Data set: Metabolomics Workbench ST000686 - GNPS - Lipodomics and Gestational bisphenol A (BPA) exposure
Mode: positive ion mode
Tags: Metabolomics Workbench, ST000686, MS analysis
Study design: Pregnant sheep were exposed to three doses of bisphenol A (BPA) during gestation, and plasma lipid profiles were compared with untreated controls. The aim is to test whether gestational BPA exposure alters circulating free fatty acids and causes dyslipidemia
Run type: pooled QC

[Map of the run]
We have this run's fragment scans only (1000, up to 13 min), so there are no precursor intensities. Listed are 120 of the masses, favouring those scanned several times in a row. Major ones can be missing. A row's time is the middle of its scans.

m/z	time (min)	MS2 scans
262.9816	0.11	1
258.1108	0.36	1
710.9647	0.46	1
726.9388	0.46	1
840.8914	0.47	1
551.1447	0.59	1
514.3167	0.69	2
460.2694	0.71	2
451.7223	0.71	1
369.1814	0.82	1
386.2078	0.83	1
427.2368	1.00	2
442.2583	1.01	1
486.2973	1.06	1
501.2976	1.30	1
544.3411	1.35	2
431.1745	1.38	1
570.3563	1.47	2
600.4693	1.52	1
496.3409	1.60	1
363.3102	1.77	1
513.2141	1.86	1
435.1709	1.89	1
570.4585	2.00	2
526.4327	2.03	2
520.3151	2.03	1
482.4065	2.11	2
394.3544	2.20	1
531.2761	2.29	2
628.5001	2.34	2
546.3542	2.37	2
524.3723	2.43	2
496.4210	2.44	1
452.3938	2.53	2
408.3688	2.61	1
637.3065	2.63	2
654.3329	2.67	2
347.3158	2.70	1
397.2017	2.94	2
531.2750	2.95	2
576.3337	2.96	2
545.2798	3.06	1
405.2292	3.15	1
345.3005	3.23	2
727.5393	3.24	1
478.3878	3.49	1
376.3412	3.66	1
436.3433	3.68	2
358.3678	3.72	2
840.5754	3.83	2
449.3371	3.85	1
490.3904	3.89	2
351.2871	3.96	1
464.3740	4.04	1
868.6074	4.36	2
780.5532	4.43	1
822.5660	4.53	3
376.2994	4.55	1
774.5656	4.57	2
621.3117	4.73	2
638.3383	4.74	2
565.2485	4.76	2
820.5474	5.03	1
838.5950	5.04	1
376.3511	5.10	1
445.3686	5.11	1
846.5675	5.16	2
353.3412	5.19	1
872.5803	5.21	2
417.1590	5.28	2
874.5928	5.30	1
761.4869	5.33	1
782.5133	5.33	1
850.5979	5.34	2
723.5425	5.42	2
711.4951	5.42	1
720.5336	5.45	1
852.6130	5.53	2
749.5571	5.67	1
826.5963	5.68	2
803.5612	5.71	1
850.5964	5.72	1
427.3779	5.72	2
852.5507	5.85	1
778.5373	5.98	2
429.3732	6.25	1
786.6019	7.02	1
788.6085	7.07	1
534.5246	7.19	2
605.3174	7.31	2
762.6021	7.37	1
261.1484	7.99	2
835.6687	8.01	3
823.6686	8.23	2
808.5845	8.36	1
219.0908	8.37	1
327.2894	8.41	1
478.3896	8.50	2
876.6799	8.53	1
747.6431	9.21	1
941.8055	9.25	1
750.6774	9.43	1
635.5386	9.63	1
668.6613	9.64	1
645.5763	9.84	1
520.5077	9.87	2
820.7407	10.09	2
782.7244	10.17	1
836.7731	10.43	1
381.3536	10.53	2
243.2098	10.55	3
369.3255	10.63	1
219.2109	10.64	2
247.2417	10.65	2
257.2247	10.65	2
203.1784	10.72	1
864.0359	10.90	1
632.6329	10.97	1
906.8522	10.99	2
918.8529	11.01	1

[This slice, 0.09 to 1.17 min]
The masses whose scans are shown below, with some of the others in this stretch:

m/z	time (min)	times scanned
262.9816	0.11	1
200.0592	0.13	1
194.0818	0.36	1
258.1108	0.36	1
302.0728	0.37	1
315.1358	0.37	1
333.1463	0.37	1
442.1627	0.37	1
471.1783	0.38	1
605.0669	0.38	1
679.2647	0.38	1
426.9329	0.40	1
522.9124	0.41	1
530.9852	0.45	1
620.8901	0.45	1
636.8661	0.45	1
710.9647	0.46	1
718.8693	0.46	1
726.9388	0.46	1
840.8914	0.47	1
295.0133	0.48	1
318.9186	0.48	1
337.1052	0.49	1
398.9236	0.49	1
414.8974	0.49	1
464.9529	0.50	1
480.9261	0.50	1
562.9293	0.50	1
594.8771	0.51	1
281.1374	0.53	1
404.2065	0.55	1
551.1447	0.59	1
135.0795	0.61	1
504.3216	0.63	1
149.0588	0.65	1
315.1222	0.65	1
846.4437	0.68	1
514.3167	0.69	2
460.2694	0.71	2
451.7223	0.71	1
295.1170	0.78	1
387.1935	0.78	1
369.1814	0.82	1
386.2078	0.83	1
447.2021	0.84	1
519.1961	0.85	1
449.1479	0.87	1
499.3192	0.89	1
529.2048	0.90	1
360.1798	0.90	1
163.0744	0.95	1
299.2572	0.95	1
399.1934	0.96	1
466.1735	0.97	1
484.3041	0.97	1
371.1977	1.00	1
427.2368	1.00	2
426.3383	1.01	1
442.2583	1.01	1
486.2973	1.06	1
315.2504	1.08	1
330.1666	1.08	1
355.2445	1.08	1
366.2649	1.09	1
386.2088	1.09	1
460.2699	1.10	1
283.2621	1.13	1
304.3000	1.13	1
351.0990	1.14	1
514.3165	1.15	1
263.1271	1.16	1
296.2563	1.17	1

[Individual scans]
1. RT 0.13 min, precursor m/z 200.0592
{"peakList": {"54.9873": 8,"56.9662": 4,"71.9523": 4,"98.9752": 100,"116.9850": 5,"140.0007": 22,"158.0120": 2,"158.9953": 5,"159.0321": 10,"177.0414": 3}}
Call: Probably not a sample metabolite as such: calcium adduct ion, CaC7H14NO3+. Confidence 0.58.

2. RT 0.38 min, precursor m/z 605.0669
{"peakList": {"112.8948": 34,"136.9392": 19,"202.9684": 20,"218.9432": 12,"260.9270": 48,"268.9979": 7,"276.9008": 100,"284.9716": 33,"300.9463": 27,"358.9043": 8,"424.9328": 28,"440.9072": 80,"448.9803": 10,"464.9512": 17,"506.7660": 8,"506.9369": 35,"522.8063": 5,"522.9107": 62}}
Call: Reads as inorganic or metal-containing ion. Confidence 0.80.

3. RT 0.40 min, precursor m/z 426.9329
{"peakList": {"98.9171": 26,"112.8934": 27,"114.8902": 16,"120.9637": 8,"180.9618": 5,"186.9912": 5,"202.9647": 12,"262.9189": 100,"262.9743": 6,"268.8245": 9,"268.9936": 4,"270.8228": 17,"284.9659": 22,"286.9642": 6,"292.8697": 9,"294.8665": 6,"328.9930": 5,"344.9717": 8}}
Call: Reads as inorganic or metal-containing ion. Confidence 0.80.

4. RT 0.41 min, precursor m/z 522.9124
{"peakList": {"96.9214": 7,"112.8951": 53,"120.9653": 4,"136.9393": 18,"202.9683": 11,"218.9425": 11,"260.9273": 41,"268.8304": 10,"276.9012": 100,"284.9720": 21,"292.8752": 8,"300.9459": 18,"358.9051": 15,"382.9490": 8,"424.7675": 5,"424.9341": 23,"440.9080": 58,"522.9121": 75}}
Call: Reads as inorganic or metal-containing ion. Confidence 0.80.

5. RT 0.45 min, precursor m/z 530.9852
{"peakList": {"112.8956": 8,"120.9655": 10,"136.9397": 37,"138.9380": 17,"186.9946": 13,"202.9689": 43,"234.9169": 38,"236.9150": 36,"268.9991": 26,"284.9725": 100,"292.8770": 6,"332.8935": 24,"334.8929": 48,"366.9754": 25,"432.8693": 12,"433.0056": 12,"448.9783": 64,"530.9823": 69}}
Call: Reads as inorganic or metal-containing ion. Confidence 0.80.

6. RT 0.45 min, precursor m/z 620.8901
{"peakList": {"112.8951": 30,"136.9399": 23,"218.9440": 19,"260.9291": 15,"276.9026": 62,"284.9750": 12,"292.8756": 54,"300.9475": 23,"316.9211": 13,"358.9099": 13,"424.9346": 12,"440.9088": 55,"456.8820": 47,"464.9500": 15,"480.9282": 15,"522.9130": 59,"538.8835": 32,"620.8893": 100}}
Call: Reads as inorganic or metal-containing ion. Confidence 0.80.

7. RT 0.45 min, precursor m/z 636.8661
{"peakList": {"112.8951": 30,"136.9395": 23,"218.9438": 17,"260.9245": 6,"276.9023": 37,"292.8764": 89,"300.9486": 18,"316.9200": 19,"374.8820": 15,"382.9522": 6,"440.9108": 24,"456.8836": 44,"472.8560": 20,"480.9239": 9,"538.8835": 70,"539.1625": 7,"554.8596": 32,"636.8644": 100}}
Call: Reads as inorganic or metal-containing ion. Confidence 0.80.

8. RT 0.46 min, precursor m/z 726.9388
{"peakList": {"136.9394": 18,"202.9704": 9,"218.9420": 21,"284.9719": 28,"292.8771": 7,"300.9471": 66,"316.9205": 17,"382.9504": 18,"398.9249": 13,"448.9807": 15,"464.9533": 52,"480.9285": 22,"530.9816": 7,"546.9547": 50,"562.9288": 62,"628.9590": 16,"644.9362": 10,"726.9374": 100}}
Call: Probably not a sample metabolite as such: salt cluster ion, C14H24O18PNa6K2+. Confidence 0.91.

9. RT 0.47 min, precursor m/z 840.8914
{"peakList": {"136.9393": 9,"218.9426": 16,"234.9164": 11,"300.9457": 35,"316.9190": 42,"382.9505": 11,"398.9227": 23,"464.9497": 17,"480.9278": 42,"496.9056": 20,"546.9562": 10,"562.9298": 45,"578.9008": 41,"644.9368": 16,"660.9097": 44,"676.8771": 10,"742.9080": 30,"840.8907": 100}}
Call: Neutral losses: H3PO4 to 742.9080.

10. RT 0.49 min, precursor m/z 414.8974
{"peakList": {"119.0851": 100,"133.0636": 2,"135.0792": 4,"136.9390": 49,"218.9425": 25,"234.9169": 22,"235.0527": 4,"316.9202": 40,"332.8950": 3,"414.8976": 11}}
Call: Reads as inorganic or metal-containing ion. A better scan would help confirm this. Confidence 0.68.

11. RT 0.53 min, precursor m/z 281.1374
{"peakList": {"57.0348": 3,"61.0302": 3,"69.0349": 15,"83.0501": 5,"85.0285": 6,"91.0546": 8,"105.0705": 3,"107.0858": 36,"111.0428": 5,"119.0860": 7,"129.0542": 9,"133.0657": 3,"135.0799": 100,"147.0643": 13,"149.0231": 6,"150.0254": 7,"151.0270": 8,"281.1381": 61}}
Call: Ion formula C15H21O5+; adduct and structure open. Confidence 0.99.
Peak formulas, by exact mass: 281.1381 precursor; 149.0231 C8H5O3+; 147.0643 C6H11O4+; 135.0799 C9H11O+; 129.0542 C6H9O3+; 119.0860 C9H11+; 111.0428 C6H7O2+; 107.0858 C8H11+; 91.0546 C7H7+; 85.0285 C4H5O2+; 83.0501 C5H7O+; 69.0349 C4H5O+

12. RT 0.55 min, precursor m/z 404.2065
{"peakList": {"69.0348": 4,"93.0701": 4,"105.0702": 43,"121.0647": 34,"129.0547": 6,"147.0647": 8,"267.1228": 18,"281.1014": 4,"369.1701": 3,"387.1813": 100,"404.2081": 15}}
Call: C22H30NO6+; most likely C22H26O6 as [M+NH4]+. No structure assigned. Confidence 0.99.
Peak formulas, by exact mass: 404.2081 precursor; 387.1813 C22H27O6+ loss of NH3; 267.1228 C14H19O5+; 147.0647 C6H11O4+; 129.0547 C6H9O3+; 121.0647 C8H9O+; 105.0702 C8H9+
Structure candidates for C22H26O6 [M+NH4]+, most likely first: Cc1ccc(C2OC3COC(c4ccc(C)cc4)OC3C(C(O)CO)O2)cc1 47%; Cc1cccc(C2OC3COC(c4cccc(C)c4)OC3C(C(O)CO)O2)c1 6%; Cc1ccccc1C1OC2COC(c3ccccc3C)OC2C(C(O)CO)O1 5%; Cc1ccc(C2OCC(C3OC(c4ccc(C)cc4)OC3C(O)CO)O2)cc1 4%; something else 38%

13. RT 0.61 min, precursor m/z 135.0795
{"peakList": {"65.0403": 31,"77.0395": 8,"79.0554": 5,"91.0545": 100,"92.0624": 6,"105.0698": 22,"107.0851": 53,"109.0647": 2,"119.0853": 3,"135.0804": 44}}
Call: C9H11O+; most likely C9H10O as [M+H]+. No structure assigned. Confidence 0.97.
Peak formulas, by exact mass: 135.0804 precursor; 107.0851 C8H11+ loss of CO; 105.0698 C8H9+ loss of CH2O; 91.0545 C7H7+ loss of C2H4O; 79.0554 C6H7+ loss of C3H4O; 77.0395 C6H5+ loss of C3H6O
Structure candidates for C9H10O [M+H]+, most likely first: 3,4-Dimethylbenzaldehyde, Cc1ccc(C=O)cc1C 10%; 2,4-Dimethylbenzaldehyde, Cc1ccc(C=O)c(C)c1 10%; something else 80%

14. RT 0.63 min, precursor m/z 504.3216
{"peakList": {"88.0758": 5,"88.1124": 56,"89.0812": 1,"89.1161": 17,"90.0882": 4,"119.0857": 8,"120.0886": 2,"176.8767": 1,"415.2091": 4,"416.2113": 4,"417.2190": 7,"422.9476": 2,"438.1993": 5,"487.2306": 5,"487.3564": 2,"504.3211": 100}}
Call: By mass alone: 119.0857 C9H11+, 88.1124 C5H14N+, 88.0758 C4H10NO+.

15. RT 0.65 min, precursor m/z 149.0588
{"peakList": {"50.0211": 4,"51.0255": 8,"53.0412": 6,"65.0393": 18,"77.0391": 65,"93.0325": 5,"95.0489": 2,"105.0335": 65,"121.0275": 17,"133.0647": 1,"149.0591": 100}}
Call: Ion formula C9H9O2+; adduct and structure open. Confidence 1.00.
Peak formulas, by exact mass: 149.0591 precursor; 121.0275 C7H5O2+ loss of C2H4; 105.0335 C7H5O+ loss of C2H4O; 93.0325 C6H5O+ loss of C3H4O; 77.0391 C6H5+ loss of C3H4O2; 65.0393 C5H5+ loss of C4H4O2
Structure candidates, most likely first: 2-Hydroxyethyl benzoate, O=C(OCCO)c1ccccc1 as [M+H-H2O]+ 39%; 2-phenyl-1,3-dioxolan-2-ol, OC1(c2ccccc2)OCCO1 as [M+H-H2O]+ 6%; Vinyl benzoate, C=COC(=O)c1ccccc1 as [M+H]+ 6%; Cinnamic acid, O=C(O)C=Cc1ccccc1 as [M+H]+ 4%; something else 45%

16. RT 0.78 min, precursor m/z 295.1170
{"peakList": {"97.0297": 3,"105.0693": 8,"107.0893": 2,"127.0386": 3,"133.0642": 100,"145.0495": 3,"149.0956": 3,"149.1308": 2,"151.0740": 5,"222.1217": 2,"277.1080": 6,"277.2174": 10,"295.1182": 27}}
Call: Tentative composition C15H19O6+. A better scan would help confirm this. Confidence 0.80.
Peak formulas, by exact mass: 295.1182 precursor; 277.1080 C15H17O5+ loss of H2O; 151.0740 C9H11O2+; 133.0642 C9H9O+; 105.0693 C8H9+

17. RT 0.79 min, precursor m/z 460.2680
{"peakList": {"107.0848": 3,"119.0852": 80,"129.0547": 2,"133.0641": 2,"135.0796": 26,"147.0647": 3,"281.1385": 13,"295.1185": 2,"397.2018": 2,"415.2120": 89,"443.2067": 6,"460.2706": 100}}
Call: Tentative composition C26H38NO6+. Confidence 0.59.
Peak formulas, by exact mass: 460.2706 precursor; 415.2120 C24H31O6+ loss of C2H7N; 281.1385 C15H21O5+; 135.0796 C9H11O+; 119.0852 C9H11+

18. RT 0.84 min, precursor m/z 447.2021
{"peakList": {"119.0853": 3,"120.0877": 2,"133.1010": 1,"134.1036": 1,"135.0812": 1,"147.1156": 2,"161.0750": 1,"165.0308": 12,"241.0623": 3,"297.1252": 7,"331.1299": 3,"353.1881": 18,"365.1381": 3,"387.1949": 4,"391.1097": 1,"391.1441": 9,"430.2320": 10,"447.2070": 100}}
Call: By mass alone: 133.1010 C10H13+, 119.0853 C9H11+.

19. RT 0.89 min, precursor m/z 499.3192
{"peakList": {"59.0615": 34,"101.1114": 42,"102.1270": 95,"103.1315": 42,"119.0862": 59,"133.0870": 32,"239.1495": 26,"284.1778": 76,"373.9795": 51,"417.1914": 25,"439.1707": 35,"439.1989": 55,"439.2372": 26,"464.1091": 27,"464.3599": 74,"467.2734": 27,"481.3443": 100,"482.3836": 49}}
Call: By mass alone: 119.0862 C9H11+, 102.1270 C6H16N+, 59.0615 C2H7N2+.

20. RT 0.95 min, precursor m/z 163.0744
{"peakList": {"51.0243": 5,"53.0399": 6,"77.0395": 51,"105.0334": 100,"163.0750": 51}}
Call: Ion formula C10H11O2+; adduct and structure open. Confidence 1.00.
Peak formulas, by exact mass: 163.0750 precursor; 105.0334 C7H5O+ loss of C3H6O; 77.0395 C6H5+ loss of C4H6O2; 53.0399 C4H5+; 51.0243 C4H3+
Structure candidates, most likely first: Allyl benzoate, C=CCOC(=O)c1ccccc1 as [M+H]+ 32%; Benzoylacetone, CC(=O)CC(=O)c1ccccc1 as [M+H]+ 7%; cyclopropyl benzoate, O=C(OC1CC1)c1ccccc1 as [M+H]+ 4%; 3-hydroxypropyl benzoate, O=C(OCCCO)c1ccccc1 as [M+H-H2O]+ 3%; 2-hydroxypropyl benzoate, CC(O)COC(=O)c1ccccc1 as [M+H-H2O]+ 3%; something else 51%

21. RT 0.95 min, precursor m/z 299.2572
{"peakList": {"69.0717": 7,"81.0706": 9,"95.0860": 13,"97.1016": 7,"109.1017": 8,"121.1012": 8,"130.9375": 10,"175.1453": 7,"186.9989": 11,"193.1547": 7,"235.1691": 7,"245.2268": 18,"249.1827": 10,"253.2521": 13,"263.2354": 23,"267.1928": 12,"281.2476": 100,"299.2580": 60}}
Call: C18H35O3+; most likely C18H34O3 as [M+H]+. No structure assigned. Confidence 0.94. Likely class: Fatty Acyls.
Peak formulas, by exact mass: 299.2580 precursor; 281.2476 C18H33O2+ loss of H2O; 263.2354 C18H31O+ loss of 2 H2O; 253.2521 C17H33O+ loss of CH2O2; 245.2268 C18H29+ loss of 3 H2O; 121.1012 C9H13+; 109.1017 C8H13+; 97.1016 C7H13+; 95.0860 C7H11+; 81.0706 C6H9+
Structure candidates for C18H34O3 [M+H]+, most likely first: 10-Oxooctadecanoic acid, CCCCCCCCC(=O)CCCCCCCCC(=O)O 16%; FA 18:1+1O, CCCCCCCCC1OC1CCCCCCCC(=O)O 7%; 9-Oxooctadecanoic acid, CCCCCCCCCC(=O)CCCCCCCC(=O)O 4%; 8-oxo-octadecanoic acid, CCCCCCCCCCC(=O)CCCCCCC(=O)O 4%; something else 69%

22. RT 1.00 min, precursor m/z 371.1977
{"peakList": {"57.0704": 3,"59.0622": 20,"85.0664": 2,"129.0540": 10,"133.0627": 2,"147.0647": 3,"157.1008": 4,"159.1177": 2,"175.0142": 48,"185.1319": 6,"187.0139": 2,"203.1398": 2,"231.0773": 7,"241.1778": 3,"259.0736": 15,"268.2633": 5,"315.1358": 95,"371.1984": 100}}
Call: Ion formula C21H27N2O4+; adduct and structure open. Another ion of the same compound would help confirm this. Confidence 0.93.
Peak formulas, by exact mass: 371.1984 precursor; 315.1358 C17H19N2O4+ loss of C4H8; 231.0773 C12H11N2O3+; 185.1319 C14H17+; 157.1008 C12H13+; 129.0540 C6H9O3+

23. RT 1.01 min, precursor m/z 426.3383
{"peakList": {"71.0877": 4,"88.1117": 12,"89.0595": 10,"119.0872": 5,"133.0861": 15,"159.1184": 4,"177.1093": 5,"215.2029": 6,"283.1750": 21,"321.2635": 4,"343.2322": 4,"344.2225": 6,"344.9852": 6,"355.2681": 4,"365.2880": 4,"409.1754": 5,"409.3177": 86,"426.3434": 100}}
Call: C21H48NO7+; most likely C21H44O7 as [M+NH4]+. No structure assigned. Confidence 0.88. Likely class: Organooxygen compounds.
Peak formulas, by exact mass: 426.3434 precursor; 409.3177 C21H45O7+ loss of NH3; 365.2880 C19H41O6+ loss of C2H7NO; 321.2635 C17H37O5+; 283.1750 C12H27O7+; 133.0861 C6H13O3+; 89.0595 C4H9O2+
Structure candidates for C21H44O7 [M+NH4]+, most likely first: CCCCCCCCCOCCOCCOCCOCCOCCOCCO 45%; something else 55%

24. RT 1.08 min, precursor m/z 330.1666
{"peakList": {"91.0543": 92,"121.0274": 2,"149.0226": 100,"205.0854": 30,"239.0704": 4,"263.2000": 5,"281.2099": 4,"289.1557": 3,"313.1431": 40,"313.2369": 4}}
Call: [M+NH4]+ of C19H20O4: Benzyl butyl phthalate, CCCCOC(=O)c1ccccc1C(=O)OCc1ccccc1, or an isomer much like it. Confidence 0.99.
Peak formulas, by exact mass: 313.1431 C19H21O4+ loss of NH3; 205.0854 C12H13O3+; 149.0226 C8H5O3+; 91.0543 C7H7+

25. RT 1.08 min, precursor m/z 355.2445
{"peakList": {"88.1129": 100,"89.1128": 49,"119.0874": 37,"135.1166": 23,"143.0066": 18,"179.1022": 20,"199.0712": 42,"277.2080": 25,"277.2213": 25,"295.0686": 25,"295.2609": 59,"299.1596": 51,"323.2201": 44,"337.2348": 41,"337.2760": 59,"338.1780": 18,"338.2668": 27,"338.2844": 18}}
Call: Neutral losses: H2O to 337.2348. By mass alone: 135.1166 C10H15+, 88.1129 C5H14N+.

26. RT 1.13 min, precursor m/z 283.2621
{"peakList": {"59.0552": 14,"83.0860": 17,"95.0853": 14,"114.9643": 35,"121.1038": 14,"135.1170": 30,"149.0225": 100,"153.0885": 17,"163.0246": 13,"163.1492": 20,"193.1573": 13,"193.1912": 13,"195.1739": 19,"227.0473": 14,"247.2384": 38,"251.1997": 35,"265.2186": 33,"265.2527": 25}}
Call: Ion formula C18H35O2+; adduct and structure open. A better scan would help confirm this. Some main peaks are unassigned, so the spectrum may be mixed.

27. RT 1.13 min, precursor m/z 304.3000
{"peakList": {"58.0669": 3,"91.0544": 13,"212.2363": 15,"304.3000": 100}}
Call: [M]+ of C21H38N: Benzododecinium, CCCCCCCCCCCC[N+](C)(C)Cc1ccccc1, or an isomer much like it. Confidence 0.96. Likely class: Benzene and substituted derivatives.
Peak formulas, by exact mass: 304.3000 precursor; 212.2363 C14H30N+ loss of C7H8; 91.0544 C7H7+

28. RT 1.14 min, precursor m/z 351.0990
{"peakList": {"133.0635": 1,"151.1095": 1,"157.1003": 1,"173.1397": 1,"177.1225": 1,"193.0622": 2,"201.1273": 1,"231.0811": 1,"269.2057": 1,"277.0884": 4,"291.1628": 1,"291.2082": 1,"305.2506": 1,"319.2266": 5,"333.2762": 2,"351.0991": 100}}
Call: Ion formula C19H20KO4+; adduct and structure open. Another ion of the same compound would help confirm this.

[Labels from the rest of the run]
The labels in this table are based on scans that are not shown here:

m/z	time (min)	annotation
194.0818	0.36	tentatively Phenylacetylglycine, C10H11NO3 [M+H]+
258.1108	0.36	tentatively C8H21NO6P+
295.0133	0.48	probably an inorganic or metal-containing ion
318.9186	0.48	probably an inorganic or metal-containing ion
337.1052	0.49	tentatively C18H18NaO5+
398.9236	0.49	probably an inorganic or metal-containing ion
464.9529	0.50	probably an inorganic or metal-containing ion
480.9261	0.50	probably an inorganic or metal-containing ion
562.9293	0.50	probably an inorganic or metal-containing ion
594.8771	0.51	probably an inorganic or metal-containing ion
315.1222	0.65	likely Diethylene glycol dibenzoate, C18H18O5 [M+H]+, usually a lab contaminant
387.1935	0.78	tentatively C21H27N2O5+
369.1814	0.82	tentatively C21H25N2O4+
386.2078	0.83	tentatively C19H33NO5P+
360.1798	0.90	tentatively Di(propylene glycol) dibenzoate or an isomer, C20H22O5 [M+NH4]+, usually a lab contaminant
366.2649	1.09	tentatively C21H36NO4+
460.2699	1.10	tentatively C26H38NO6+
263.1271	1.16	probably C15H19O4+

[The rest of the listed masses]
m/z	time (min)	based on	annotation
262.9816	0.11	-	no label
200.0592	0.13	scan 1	probably a calcium adduct ion
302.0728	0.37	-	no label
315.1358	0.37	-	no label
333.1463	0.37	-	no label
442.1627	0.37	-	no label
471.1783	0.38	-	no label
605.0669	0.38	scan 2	probably an inorganic or metal-containing ion
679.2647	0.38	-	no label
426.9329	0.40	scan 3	probably an inorganic or metal-containing ion
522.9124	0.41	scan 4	probably an inorganic or metal-containing ion
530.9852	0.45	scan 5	probably an inorganic or metal-containing ion
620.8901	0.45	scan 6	probably an inorganic or metal-containing ion
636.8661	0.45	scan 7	probably an inorganic or metal-containing ion
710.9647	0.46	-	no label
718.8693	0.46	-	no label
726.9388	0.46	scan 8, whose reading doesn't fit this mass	no label
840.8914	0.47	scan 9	no label
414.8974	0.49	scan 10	probably an inorganic or metal-containing ion
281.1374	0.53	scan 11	C15H21O5+
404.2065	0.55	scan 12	probably C22H26O6 [M+NH4]+
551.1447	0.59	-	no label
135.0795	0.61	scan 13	probably C9H10O [M+H]+
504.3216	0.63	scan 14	no label
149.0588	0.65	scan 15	C9H9O2+
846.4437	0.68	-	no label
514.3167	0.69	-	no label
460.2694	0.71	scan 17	tentatively C26H38NO6+
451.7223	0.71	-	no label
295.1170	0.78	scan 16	tentatively C15H19O6+
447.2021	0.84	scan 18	no label
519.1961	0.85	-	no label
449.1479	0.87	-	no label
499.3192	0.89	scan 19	no label
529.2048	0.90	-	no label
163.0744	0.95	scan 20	C10H11O2+
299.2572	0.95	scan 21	probably C18H34O3 [M+H]+
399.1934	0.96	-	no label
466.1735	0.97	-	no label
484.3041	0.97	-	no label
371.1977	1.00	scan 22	probably C21H27N2O4+
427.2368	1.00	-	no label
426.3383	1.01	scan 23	probably C21H44O7 [M+NH4]+
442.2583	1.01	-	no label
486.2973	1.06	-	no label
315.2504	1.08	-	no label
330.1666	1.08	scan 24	Benzyl butyl phthalate or an isomer, C19H20O4 [M+NH4]+, usually a lab contaminant
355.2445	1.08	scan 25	no label
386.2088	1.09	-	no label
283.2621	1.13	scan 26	probably C18H35O2+ (the spectrum may be mixed)
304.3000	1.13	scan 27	Benzododecinium or an isomer, C21H38N [M]+, usually a lab contaminant
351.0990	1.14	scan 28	probably C19H20KO4+
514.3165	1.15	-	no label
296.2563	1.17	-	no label